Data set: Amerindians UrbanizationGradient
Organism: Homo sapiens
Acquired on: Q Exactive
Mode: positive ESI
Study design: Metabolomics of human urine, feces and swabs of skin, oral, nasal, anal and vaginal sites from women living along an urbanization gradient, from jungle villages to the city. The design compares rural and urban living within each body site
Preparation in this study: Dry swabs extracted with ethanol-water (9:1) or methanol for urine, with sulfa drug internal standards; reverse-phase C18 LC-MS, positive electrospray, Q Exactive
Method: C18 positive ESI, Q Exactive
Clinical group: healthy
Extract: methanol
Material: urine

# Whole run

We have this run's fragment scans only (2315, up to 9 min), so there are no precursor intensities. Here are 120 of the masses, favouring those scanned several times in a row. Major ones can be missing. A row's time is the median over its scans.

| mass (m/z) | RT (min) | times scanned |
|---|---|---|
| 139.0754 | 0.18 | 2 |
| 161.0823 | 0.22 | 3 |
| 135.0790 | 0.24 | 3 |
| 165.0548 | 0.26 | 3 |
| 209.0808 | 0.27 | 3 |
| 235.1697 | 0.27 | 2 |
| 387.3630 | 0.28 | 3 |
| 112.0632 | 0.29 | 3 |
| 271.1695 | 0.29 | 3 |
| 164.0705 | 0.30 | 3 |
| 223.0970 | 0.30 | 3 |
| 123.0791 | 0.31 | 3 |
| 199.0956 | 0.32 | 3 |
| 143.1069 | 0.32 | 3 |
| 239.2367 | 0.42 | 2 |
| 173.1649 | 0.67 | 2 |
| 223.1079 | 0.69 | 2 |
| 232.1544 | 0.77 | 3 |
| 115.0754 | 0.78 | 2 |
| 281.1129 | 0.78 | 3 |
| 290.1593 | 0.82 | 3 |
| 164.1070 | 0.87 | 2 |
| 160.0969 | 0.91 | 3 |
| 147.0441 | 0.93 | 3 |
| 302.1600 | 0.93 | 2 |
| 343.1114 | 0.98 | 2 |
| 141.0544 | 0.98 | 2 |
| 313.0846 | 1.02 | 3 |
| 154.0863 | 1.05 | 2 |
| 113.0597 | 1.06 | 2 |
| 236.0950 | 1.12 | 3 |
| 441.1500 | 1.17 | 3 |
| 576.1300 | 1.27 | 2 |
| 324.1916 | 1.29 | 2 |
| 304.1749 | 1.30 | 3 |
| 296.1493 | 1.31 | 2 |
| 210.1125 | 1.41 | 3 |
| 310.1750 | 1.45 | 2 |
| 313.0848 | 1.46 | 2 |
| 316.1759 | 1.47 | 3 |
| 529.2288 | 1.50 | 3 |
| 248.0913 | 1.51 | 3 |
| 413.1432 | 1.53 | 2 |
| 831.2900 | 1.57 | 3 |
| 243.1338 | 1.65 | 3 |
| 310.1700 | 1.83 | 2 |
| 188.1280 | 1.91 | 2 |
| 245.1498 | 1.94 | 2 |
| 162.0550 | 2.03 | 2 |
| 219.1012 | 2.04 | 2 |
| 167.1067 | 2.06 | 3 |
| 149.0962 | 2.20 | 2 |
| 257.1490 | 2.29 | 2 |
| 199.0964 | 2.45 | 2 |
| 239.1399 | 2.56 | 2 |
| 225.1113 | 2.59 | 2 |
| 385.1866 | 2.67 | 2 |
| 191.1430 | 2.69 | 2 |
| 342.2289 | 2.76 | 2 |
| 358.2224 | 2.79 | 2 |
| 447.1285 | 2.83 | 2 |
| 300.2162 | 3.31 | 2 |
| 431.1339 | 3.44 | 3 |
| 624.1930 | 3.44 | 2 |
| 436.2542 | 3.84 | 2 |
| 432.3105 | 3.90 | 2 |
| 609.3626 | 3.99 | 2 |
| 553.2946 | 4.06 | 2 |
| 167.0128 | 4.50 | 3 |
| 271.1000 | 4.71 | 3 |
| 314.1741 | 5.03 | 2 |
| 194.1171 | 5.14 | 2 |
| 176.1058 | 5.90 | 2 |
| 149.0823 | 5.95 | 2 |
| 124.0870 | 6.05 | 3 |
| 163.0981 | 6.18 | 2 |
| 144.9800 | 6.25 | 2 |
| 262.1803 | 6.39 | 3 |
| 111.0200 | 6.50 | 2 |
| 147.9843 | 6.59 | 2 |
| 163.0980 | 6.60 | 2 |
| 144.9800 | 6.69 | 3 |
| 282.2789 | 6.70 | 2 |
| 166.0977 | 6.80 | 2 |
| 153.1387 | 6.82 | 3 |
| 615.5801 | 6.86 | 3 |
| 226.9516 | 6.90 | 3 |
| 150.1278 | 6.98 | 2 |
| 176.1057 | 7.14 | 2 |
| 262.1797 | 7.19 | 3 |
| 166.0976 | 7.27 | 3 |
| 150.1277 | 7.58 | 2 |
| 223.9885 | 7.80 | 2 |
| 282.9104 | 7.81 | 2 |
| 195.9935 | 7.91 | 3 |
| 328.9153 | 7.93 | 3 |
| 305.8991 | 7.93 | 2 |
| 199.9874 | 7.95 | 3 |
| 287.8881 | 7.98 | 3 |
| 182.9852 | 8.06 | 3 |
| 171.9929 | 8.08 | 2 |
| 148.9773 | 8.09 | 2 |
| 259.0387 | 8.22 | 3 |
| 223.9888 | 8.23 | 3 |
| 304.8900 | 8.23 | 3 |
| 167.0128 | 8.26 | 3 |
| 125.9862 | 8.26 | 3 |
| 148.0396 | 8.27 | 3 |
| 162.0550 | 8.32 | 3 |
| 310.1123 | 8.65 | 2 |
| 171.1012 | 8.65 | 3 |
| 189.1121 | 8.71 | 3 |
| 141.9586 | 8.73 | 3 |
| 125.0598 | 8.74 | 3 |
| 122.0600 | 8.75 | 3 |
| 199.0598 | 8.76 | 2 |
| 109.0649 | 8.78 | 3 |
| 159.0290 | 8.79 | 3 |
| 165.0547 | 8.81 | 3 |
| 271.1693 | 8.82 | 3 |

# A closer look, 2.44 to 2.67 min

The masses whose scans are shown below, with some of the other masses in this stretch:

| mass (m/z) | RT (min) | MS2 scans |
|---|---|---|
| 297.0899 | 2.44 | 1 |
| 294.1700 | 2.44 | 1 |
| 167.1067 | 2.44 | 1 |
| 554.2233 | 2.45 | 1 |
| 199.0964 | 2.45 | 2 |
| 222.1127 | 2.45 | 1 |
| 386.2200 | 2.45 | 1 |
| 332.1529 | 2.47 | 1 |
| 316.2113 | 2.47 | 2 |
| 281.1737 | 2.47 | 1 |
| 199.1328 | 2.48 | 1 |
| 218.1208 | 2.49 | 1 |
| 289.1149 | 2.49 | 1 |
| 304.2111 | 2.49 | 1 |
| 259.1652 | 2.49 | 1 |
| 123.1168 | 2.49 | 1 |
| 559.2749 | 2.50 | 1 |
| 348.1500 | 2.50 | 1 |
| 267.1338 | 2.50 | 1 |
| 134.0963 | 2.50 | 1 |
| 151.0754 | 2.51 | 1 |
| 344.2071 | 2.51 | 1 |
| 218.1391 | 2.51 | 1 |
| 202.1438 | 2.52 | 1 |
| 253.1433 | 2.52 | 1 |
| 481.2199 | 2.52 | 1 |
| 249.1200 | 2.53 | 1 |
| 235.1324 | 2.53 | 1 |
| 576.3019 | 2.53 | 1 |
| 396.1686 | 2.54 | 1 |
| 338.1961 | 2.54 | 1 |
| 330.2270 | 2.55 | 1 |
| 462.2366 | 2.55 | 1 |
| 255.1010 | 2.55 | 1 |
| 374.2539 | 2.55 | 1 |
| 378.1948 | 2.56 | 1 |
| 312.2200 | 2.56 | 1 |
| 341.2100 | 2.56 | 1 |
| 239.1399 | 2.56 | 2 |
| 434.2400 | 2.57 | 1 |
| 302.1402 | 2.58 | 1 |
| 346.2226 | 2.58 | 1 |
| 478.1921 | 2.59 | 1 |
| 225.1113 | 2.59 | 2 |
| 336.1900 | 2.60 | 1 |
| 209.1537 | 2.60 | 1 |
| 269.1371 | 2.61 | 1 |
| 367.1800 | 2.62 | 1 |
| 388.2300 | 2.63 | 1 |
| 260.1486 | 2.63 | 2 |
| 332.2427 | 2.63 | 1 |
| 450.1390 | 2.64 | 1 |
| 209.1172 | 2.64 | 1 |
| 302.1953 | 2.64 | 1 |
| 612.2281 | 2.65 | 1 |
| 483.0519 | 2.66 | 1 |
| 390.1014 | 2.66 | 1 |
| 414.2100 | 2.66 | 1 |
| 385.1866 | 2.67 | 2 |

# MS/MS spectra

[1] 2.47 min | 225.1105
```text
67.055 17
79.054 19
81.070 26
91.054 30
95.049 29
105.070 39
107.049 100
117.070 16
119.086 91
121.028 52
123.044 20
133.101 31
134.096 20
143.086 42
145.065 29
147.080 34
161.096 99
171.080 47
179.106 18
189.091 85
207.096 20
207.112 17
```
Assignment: Ion C10H18NaO4+, likely [M+Na]+ of C10H18O4; structure open. This ion alone may not settle the call.
Fragment ions:
  m/z 67.055 C5H7+
  m/z 79.054 C6H7+
  m/z 81.070 C6H9+
  m/z 91.054 C7H7+
  m/z 95.049 C6H7O+
  m/z 105.070 C8H9+
  m/z 107.049 C7H7O+
  m/z 117.070 C9H9+
  m/z 119.086 C9H11+
  m/z 123.044 C7H7O2+
  m/z 133.101 C10H13+
  m/z 147.080 C10H11O+

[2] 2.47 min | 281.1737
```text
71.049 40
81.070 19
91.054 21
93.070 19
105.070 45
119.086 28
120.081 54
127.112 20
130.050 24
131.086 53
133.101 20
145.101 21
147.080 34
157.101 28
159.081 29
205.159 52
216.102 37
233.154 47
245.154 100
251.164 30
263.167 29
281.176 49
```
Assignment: Neutral losses: CH2O to 251.164, 2 H2O to 245.154. Small ions: 145.101 C11H13+, 133.101 C10H13+, 131.086 C10H11+, 127.112 C8H15O+, 120.081 C8H10N+, 119.086 C9H11+, 105.070 C8H9+, 93.070 C7H9+, 91.054 C7H7+, 81.070 C6H9+, 71.049 C4H7O+. Often a marker: 120.081 (phenylalanine immonium), 91.054 (benzyl or tropylium); isomers are possible. Ranked ion formulas (unconfirmed): C10H26N4O3P+ 0.11. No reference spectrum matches.

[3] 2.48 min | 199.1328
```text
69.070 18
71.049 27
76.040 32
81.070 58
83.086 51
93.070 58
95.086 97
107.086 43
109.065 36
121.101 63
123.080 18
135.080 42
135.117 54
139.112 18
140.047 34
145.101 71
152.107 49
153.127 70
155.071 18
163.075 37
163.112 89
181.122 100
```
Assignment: Ion C11H19O3+, likely [M+H]+ of C11H18O3; structure open.
Fragment ions:
  m/z 69.070 C5H9+
  m/z 71.049 C4H7O+
  m/z 81.070 C6H9+
  m/z 83.086 C6H11+
  m/z 93.070 C7H9+
  m/z 95.086 C7H11+
  m/z 107.086 C8H11+ loss of C3H8O3
  m/z 109.065 C7H9O+ loss of C4H10O2
  m/z 121.101 C9H13+ loss of C2H6O3
  m/z 123.080 C8H11O+ loss of C3H8O2
  m/z 135.080 C9H11O+
  m/z 135.117 C10H15+ loss of CH2O2 + H2O
  m/z 139.112 C9H15O+ loss of C2H4O2
  m/z 145.101 C11H13+ loss of 3 H2O
  m/z 153.127 C10H17O+ loss of CH2O2
  m/z 155.071 C8H11O3+ loss of C3H8
  m/z 163.112 C11H15O+ loss of 2 H2O
  m/z 181.122 C11H17O2+ loss of H2O

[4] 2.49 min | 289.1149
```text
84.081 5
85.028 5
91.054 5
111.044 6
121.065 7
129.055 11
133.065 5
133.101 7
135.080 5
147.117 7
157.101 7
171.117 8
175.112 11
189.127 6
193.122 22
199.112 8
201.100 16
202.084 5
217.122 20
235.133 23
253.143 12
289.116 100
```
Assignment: Small ions: 135.080 C9H11O+, 133.101 C10H13+, 129.055 C6H9O3+, 121.065 C8H9O+, 111.044 C6H7O2+, 91.054 C7H7+, 85.028 C4H5O2+, 84.081 C5H10N+. Often a marker: 91.054 (benzyl or tropylium), 84.081 (lysine or pipecolate immonium); isomers are possible. No formula scored well. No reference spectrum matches.

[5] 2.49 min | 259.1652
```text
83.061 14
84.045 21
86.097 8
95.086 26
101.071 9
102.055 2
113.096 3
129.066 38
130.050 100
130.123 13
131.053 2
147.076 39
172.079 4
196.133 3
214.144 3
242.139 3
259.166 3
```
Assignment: [M+H]+ of C12H22N2O4; a weak lead is 4-methylhexanoylglutamine, CCC(C)CCC(=O)NC(CCC(N)=O)C(=O)O or something close to it. Likely class: Carboxylic acids and derivatives.
Fragment ions:
  m/z 83.061 C4H7N2+
  m/z 84.045 C4H6NO+
  m/z 86.097 C5H12N+
  m/z 95.086 C7H11+
  m/z 101.071 C4H9N2O+
  m/z 129.066 C5H9N2O2+
  m/z 130.050 C5H8NO3+
  m/z 130.123 C7H16NO+
  m/z 147.076 C5H11N2O3+
  m/z 259.166 C12H23N2O4+ precursor

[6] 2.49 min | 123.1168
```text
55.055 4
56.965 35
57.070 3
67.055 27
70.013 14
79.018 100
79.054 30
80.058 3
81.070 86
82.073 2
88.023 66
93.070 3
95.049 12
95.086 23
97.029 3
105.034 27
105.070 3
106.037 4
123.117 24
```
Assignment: Best ion formula, uncertain: C9H15+. Much of the strong signal is not assigned to this ion.

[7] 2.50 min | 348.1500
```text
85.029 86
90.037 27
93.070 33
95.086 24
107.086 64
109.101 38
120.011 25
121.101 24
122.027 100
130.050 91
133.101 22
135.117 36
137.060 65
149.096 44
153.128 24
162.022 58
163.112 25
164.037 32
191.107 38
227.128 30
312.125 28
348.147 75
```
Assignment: Small ions: 135.117 C10H15+, 133.101 C10H13+, 130.050 C5H8NO3+, 121.101 C9H13+, 109.101 C8H13+, 107.086 C8H11+, 95.086 C7H11+, 93.070 C7H9+, 85.029 C4H5O2+. No formula scored well. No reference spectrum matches.

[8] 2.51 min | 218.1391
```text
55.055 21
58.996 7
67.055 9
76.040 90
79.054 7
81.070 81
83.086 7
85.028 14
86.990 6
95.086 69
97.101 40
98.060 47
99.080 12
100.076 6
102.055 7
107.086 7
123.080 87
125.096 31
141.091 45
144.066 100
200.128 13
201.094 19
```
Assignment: Ion formula C10H20NO4+; adduct and structure open. A better scan would help confirm this.
Fragment ions:
  m/z 55.055 C4H7+
  m/z 67.055 C5H7+
  m/z 76.040 C2H6NO2+
  m/z 79.054 C6H7+
  m/z 81.070 C6H9+
  m/z 83.086 C6H11+
  m/z 85.028 C4H5O2+
  m/z 95.086 C7H11+
  m/z 97.101 C7H13+
  m/z 98.060 C5H8NO+
  m/z 99.080 C6H11O+
  m/z 100.076 C5H10NO+
  m/z 102.055 C4H8NO2+
  m/z 107.086 C8H11+
  m/z 123.080 C8H11O+
  m/z 125.096 C8H13O+ loss of C2H7NO3
  m/z 141.091 C8H13O2+ loss of C2H7NO2
  m/z 144.066 C6H10NO3+ loss of C4H10O
  m/z 200.128 C10H18NO3+ loss of H2O

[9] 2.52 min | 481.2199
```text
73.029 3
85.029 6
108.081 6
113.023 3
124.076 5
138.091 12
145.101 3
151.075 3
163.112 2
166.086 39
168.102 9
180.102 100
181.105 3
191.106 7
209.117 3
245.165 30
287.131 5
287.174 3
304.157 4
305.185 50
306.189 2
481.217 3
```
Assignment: Small ions: 138.091 C8H12NO+, 124.076 C7H10NO+, 108.081 C7H10N+, 85.029 C4H5O2+. No formula scored well. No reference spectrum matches.

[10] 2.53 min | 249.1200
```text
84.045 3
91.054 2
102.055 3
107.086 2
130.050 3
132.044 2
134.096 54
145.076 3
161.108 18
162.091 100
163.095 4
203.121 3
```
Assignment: Small ions: 134.096 C9H12N+. No formula scored well. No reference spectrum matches.

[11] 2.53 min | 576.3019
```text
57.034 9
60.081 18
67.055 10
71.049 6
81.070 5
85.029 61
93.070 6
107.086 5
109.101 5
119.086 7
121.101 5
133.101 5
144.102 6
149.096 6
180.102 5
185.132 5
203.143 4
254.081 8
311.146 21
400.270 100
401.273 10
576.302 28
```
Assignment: Ion C27H46NO12+, likely [M+H]+ of C27H45NO12; structure open.
Fragment ions:
  m/z 57.034 C3H5O+
  m/z 60.081 C3H10N+
  m/z 67.055 C5H7+
  m/z 71.049 C4H7O+
  m/z 81.070 C6H9+
  m/z 85.029 C4H5O2+
  m/z 93.070 C7H9+
  m/z 107.086 C8H11+
  m/z 109.101 C8H13+
  m/z 119.086 C9H11+
  m/z 121.101 C9H13+
  m/z 133.101 C10H13+
  m/z 144.102 C7H14NO2+
  m/z 149.096 C10H13O+
  m/z 180.102 C10H14NO2+
  m/z 185.132 C14H17+
  m/z 203.143 C14H19O+
  m/z 254.081 C15H12NO3+
  m/z 400.270 C21H38NO6+
  m/z 576.302 C27H46NO12+ precursor

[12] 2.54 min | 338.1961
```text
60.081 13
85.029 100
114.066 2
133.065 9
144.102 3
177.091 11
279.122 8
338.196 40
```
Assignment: Ion C18H28NO5+, likely [M+H]+ of C18H27NO5; structure open. Likely class: Fatty Acyls.
Fragment ions:
  m/z 60.081 C3H10N+
  m/z 85.029 C4H5O2+
  m/z 133.065 C9H9O+
  m/z 177.091 C11H13O2+
  m/z 279.122 C15H19O5+ loss of C3H9N
  m/z 338.196 C18H28NO5+ precursor

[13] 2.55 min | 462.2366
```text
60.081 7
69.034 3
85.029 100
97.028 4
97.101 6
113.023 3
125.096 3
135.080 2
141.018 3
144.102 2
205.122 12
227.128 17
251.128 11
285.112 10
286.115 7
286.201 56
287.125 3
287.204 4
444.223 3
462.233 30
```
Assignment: Small ions: 97.101 C7H13+, 85.029 C4H5O2+, 60.081 C3H10N+. Often a marker: 85.029 (the acylcarnitine marker); isomers are possible. Ranked ion formulas (unconfirmed): C25H33N3NaO4+ 0.11. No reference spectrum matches.

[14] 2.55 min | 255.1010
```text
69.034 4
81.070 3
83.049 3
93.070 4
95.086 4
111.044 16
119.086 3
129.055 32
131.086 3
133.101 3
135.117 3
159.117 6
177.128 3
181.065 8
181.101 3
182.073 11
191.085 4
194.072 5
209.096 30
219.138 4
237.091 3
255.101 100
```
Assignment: Ion C16H15O3+, likely [M+H]+ of C16H14O3; structure open.
Ranked candidates for C16H14O3 [M+H]+:
  2-(9H-xanthen-2-yl)propanoic acid, CC(C(=O)O)c1ccc2c(c1)Cc1ccccc1O2 (0.45)
  2-(7-hydroxy-9H-fluoren-2-yl)propanoic acid, CC(C(=O)O)c1ccc2c(c1)Cc1cc(O)ccc1-2 (0.09)
  2-(6H-benzo[c]chromen-4-yl)propanoic acid, CC(C(=O)O)c1cccc2c1OCc1ccccc1-2 (0.06)
  2-(9H-xanthen-1-yl)propanoic acid, CC(C(=O)O)c1cccc2c1Cc1ccccc1O2 (0.04)
  2-(8-methyldibenzofuran-3-yl)propanoic acid, Cc1ccc2oc3cc(C(C)C(=O)O)ccc3c2c1 (0.03)
  something else (0.33)
Fragment ions:
  m/z 69.034 C4H5O+
  m/z 81.070 C6H9+
  m/z 83.049 C5H7O+
  m/z 93.070 C7H9+
  m/z 111.044 C6H7O2+
  m/z 119.086 C9H11+
  m/z 129.055 C6H9O3+
  m/z 131.086 C10H11+
  m/z 181.065 C13H9O+ loss of C3H6O2
  m/z 181.101 C14H13+ loss of C2H2O3
  m/z 182.073 C13H10O+•
  m/z 191.085 C15H11+ loss of CH2O2 + H2O
  m/z 194.072 C14H10O+•
  m/z 209.096 C15H13O+ loss of CH2O2
  m/z 237.091 C16H13O2+ loss of H2O
  m/z 255.101 C16H15O3+ precursor

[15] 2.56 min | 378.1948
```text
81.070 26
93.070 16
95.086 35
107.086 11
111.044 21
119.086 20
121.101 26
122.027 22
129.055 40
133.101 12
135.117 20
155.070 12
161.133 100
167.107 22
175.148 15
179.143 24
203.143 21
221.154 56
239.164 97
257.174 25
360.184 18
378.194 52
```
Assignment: Ion C17H32NO6S+, likely [M+H]+ of C17H31NO6S; structure open.
Fragment ions:
  m/z 81.070 C6H9+
  m/z 93.070 C7H9+
  m/z 95.086 C7H11+
  m/z 107.086 C8H11+
  m/z 111.044 C6H7O2+
  m/z 119.086 C9H11+
  m/z 121.101 C9H13+
  m/z 122.027 C3H8NO2S+
  m/z 129.055 C6H9O3+
  m/z 133.101 C10H13+
  m/z 135.117 C10H15+
  m/z 155.070 C8H11O3+
  m/z 161.133 C12H17+
  m/z 167.107 C10H15O2+
  m/z 175.148 C13H19+
  m/z 179.143 C12H19O+
  m/z 203.143 C14H19O+
  m/z 221.154 C14H21O2+
  m/z 239.164 C14H23O3+
  m/z 257.174 C14H25O4+
  m/z 360.184 C17H30NO5S+ loss of H2O
  m/z 378.194 C17H32NO6S+ precursor

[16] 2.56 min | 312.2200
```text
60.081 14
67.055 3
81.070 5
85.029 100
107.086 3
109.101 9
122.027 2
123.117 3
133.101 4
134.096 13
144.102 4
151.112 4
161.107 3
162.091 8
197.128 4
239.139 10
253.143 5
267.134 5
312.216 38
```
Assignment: Small ions: 134.096 C9H12N+, 109.101 C8H13+, 85.029 C4H5O2+, 60.081 C3H10N+. Often a marker: 85.029 (the acylcarnitine marker); isomers are possible. No formula scored well. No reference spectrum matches.

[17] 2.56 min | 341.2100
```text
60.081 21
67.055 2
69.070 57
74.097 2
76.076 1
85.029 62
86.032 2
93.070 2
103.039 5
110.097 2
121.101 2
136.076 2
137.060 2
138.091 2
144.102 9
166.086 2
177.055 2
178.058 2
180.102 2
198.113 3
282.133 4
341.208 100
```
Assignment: Small ions: 103.039 C4H7O3+, 85.029 C4H5O2+, 69.070 C5H9+, 60.081 C3H10N+. Often a marker: 85.029 (the acylcarnitine marker); isomers are possible. No formula scored well. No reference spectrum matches.

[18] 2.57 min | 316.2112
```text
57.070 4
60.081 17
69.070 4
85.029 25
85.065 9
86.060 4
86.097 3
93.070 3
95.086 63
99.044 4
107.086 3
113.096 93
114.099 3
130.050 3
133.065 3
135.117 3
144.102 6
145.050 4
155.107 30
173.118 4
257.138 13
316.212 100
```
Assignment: Ion C16H30NO5+, likely [M+H]+ of C16H29NO5; structure open.
Fragment ions:
  m/z 60.081 C3H10N+
  m/z 69.070 C5H9+
  m/z 85.029 C4H5O2+
  m/z 85.065 C5H9O+
  m/z 95.086 C7H11+
  m/z 99.044 C5H7O2+
  m/z 113.096 C7H13O+
  m/z 144.102 C7H14NO2+
  m/z 145.050 C6H9O4+
  m/z 155.107 C9H15O2+
  m/z 173.118 C9H17O3+
  m/z 257.138 C13H21O5+ loss of C3H9N
  m/z 316.212 C16H30NO5+ precursor

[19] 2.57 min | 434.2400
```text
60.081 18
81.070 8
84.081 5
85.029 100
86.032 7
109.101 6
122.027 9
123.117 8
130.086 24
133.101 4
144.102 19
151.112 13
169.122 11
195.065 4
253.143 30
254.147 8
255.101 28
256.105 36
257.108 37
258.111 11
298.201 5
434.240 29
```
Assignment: Small ions: 169.122 C10H17O2+, 151.112 C10H15O+, 144.102 C7H14NO2+, 130.086 C6H12NO2+, 123.117 C9H15+, 109.101 C8H13+, 85.029 C4H5O2+, 81.070 C6H9+, 60.081 C3H10N+. Often a marker: 85.029 (the acylcarnitine marker); isomers are possible. No formula scored well. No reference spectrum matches.

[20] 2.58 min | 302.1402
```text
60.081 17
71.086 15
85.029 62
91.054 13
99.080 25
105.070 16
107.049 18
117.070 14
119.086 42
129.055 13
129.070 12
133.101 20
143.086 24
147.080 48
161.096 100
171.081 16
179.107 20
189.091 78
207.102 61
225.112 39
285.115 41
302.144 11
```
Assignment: Ion C14H24NO4S+, likely [M+NH4]+ of C14H20O4S; structure open.
Fragment ions:
  m/z 71.086 C5H11+
  m/z 85.029 C4H5O2+
  m/z 91.054 C7H7+
  m/z 99.080 C6H11O+
  m/z 105.070 C8H9+
  m/z 107.049 C7H7O+
  m/z 117.070 C9H9+
  m/z 119.086 C9H11+
  m/z 129.055 C6H9O3+
  m/z 129.070 C10H9+
  m/z 133.101 C10H13+
  m/z 143.086 C11H11+
  m/z 147.080 C10H11O+
  m/z 161.096 C11H13O+
  m/z 171.081 C12H11O+
  m/z 179.107 C11H15O2+
  m/z 189.091 C12H13O2+
  m/z 207.102 C12H15O3+
  m/z 225.112 C12H17O4+ loss of C2H7NS
  m/z 285.115 C14H21O4S+ loss of NH3
  m/z 302.144 C14H24NO4S+ precursor

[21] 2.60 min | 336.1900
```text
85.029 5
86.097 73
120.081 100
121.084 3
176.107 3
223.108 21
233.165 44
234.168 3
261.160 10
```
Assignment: Ion C17H26N3O4+, likely [M+H]+ of C17H25N3O4; structure open. Likely class: Polypeptides.
Ranked candidates for C17H25N3O4 [M+H]+:
  Ile-Phe-Gly, CCC(C)C(N)C(=O)NC(Cc1ccccc1)C(=O)NCC(=O)O (0.48)
  something else (0.52)
Fragment ions:
  m/z 85.029 C4H5O2+
  m/z 86.097 C5H12N+
  m/z 120.081 C8H10N+
  m/z 223.108 C11H15N2O3+
  m/z 233.165 C14H21N2O+
  m/z 261.160 C15H21N2O2+ loss of C2H5NO2

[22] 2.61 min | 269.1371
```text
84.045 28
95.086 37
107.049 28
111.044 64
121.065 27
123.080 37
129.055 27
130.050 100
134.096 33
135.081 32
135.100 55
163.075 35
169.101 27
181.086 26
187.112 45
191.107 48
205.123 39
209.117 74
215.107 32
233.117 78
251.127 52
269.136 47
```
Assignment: Best ion formula, uncertain: C14H21O5+. A better scan would help confirm this.
Fragment ions:
  m/z 95.086 C7H11+
  m/z 107.049 C7H7O+
  m/z 111.044 C6H7O2+
  m/z 121.065 C8H9O+
  m/z 123.080 C8H11O+
  m/z 129.055 C6H9O3+
  m/z 135.081 C9H11O+
  m/z 163.075 C10H11O2+
  m/z 169.101 C13H13+
  m/z 181.086 C10H13O3+ loss of C4H8O2
  m/z 187.112 C13H15O+
  m/z 191.107 C12H15O2+ loss of C2H6O3
  m/z 205.123 C13H17O2+ loss of CH2O2 + H2O
  m/z 209.117 C12H17O3+ loss of C2H4O2
  m/z 215.107 C14H15O2+ loss of 3 H2O
  m/z 233.117 C14H17O3+ loss of 2 H2O
  m/z 251.127 C14H19O4+ loss of H2O
  m/z 269.136 C14H21O5+ precursor

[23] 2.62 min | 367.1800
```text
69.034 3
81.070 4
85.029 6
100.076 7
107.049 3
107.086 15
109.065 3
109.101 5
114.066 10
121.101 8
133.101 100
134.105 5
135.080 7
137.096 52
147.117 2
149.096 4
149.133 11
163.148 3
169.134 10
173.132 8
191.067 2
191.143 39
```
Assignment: Small ions: 173.132 C13H17+, 169.134 C9H17N2O+, 149.133 C11H17+, 137.096 C9H13O+, 135.080 C9H11O+, 133.101 C10H13+, 121.101 C9H13+, 114.066 C4H8N3O+, 109.101 C8H13+, 107.086 C8H11+, 100.076 C5H10NO+, 85.029 C4H5O2+. Ranked ion formulas (unconfirmed): C25H23N2O+ 0.37; C17H27N4O3S+ 0.19. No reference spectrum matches.

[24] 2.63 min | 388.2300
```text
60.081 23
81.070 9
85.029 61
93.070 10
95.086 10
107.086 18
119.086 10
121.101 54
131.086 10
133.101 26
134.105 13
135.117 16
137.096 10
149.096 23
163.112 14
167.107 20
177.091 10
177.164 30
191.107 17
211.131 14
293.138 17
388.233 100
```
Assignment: Small ions: 163.112 C11H15O+, 149.096 C10H13O+, 137.096 C9H13O+, 135.117 C10H15+, 133.101 C10H13+, 131.086 C10H11+, 121.101 C9H13+, 119.086 C9H11+, 107.086 C8H11+, 95.086 C7H11+, 93.070 C7H9+, 85.029 C4H5O2+, 81.070 C6H9+, 60.081 C3H10N+. Often a marker: 85.029 (the acylcarnitine marker); isomers are possible. Ranked ion formulas (unconfirmed): C17H35NNaO7+ 0.23. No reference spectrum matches.

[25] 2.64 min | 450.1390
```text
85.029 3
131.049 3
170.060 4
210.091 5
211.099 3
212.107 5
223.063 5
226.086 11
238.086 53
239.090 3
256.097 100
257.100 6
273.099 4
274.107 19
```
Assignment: Ion C21H24NO10+, likely [M+H]+ of C21H23NO10; structure open.
Fragment ions:
  m/z 210.091 C14H12NO+
  m/z 212.107 C14H14NO+
  m/z 226.086 C14H12NO2+
  m/z 238.086 C15H12NO2+
  m/z 256.097 C15H14NO3+
  m/z 274.107 C15H16NO4+

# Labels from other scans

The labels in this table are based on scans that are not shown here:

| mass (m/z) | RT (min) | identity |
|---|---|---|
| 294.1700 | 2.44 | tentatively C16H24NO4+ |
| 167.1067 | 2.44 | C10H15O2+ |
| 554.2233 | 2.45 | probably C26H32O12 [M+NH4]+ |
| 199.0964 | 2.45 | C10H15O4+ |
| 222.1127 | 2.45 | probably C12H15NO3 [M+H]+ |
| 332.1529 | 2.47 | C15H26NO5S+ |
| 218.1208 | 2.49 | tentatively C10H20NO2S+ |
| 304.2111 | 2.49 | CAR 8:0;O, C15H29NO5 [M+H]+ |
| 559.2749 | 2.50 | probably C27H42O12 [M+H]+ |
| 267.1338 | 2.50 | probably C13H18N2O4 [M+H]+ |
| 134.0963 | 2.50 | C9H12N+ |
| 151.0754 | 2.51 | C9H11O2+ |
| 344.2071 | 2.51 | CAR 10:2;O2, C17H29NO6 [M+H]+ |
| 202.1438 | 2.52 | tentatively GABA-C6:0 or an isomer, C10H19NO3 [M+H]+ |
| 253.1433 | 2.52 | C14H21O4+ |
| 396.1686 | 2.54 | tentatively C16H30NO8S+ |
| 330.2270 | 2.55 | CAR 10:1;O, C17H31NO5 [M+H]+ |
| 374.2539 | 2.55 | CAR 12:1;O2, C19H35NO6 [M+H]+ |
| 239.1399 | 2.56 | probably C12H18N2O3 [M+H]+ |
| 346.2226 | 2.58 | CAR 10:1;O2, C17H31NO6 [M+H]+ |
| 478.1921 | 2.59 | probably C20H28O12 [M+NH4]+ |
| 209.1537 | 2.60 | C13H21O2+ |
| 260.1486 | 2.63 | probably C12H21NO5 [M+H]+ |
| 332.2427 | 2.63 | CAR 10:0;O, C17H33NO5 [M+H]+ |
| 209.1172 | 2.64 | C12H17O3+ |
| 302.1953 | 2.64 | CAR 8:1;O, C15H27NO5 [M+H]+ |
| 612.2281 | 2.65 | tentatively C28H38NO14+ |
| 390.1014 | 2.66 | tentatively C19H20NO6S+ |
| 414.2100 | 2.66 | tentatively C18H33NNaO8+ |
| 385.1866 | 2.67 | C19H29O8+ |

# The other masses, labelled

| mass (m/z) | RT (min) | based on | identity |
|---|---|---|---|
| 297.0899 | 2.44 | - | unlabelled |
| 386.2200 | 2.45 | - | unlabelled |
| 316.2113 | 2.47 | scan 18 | probably C16H29NO5 [M+H]+ |
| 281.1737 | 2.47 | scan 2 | unlabelled |
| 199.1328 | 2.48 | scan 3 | probably C11H18O3 [M+H]+ |
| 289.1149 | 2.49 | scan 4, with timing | probably [M+Na]+ of the molecule that gives 267.1338 (C13H18N2O4) |
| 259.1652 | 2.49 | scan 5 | tentatively 4-methylhexanoylglutamine or an isomer, C12H22N2O4 [M+H]+ |
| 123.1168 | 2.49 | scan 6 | tentatively C9H15+ (the spectrum may be mixed) |
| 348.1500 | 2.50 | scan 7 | unlabelled |
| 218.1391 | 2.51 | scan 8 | probably C10H20NO4+ |
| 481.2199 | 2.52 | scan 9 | unlabelled |
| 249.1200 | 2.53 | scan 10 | unlabelled |
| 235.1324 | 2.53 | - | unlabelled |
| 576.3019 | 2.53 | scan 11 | probably C27H45NO12 [M+H]+ |
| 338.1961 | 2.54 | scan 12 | probably C18H27NO5 [M+H]+ |
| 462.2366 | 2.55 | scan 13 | unlabelled |
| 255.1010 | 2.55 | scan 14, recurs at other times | probably C16H14O3 [M+H]+ (perhaps background, or a peak's tail) |
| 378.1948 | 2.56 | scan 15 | probably C17H31NO6S [M+H]+ |
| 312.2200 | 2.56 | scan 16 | unlabelled |
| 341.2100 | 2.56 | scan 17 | unlabelled |
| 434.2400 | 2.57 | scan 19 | unlabelled |
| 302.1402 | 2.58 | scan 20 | probably C14H20O4S [M+NH4]+ |
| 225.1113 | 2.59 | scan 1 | probably C10H18O4 [M+Na]+ |
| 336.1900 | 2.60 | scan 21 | probably C17H25N3O4 [M+H]+ |
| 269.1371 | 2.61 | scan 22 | tentatively C14H21O5+ |
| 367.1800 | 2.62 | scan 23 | unlabelled |
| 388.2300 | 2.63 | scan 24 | unlabelled |
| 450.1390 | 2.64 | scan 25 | probably C21H23NO10 [M+H]+ |
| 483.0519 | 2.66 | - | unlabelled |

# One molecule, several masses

- At 2.50 min, 2 masses probably come from one molecule, C13H18N2O4: 267.1338 [M+H]+ and 289.1149 [M+Na]+.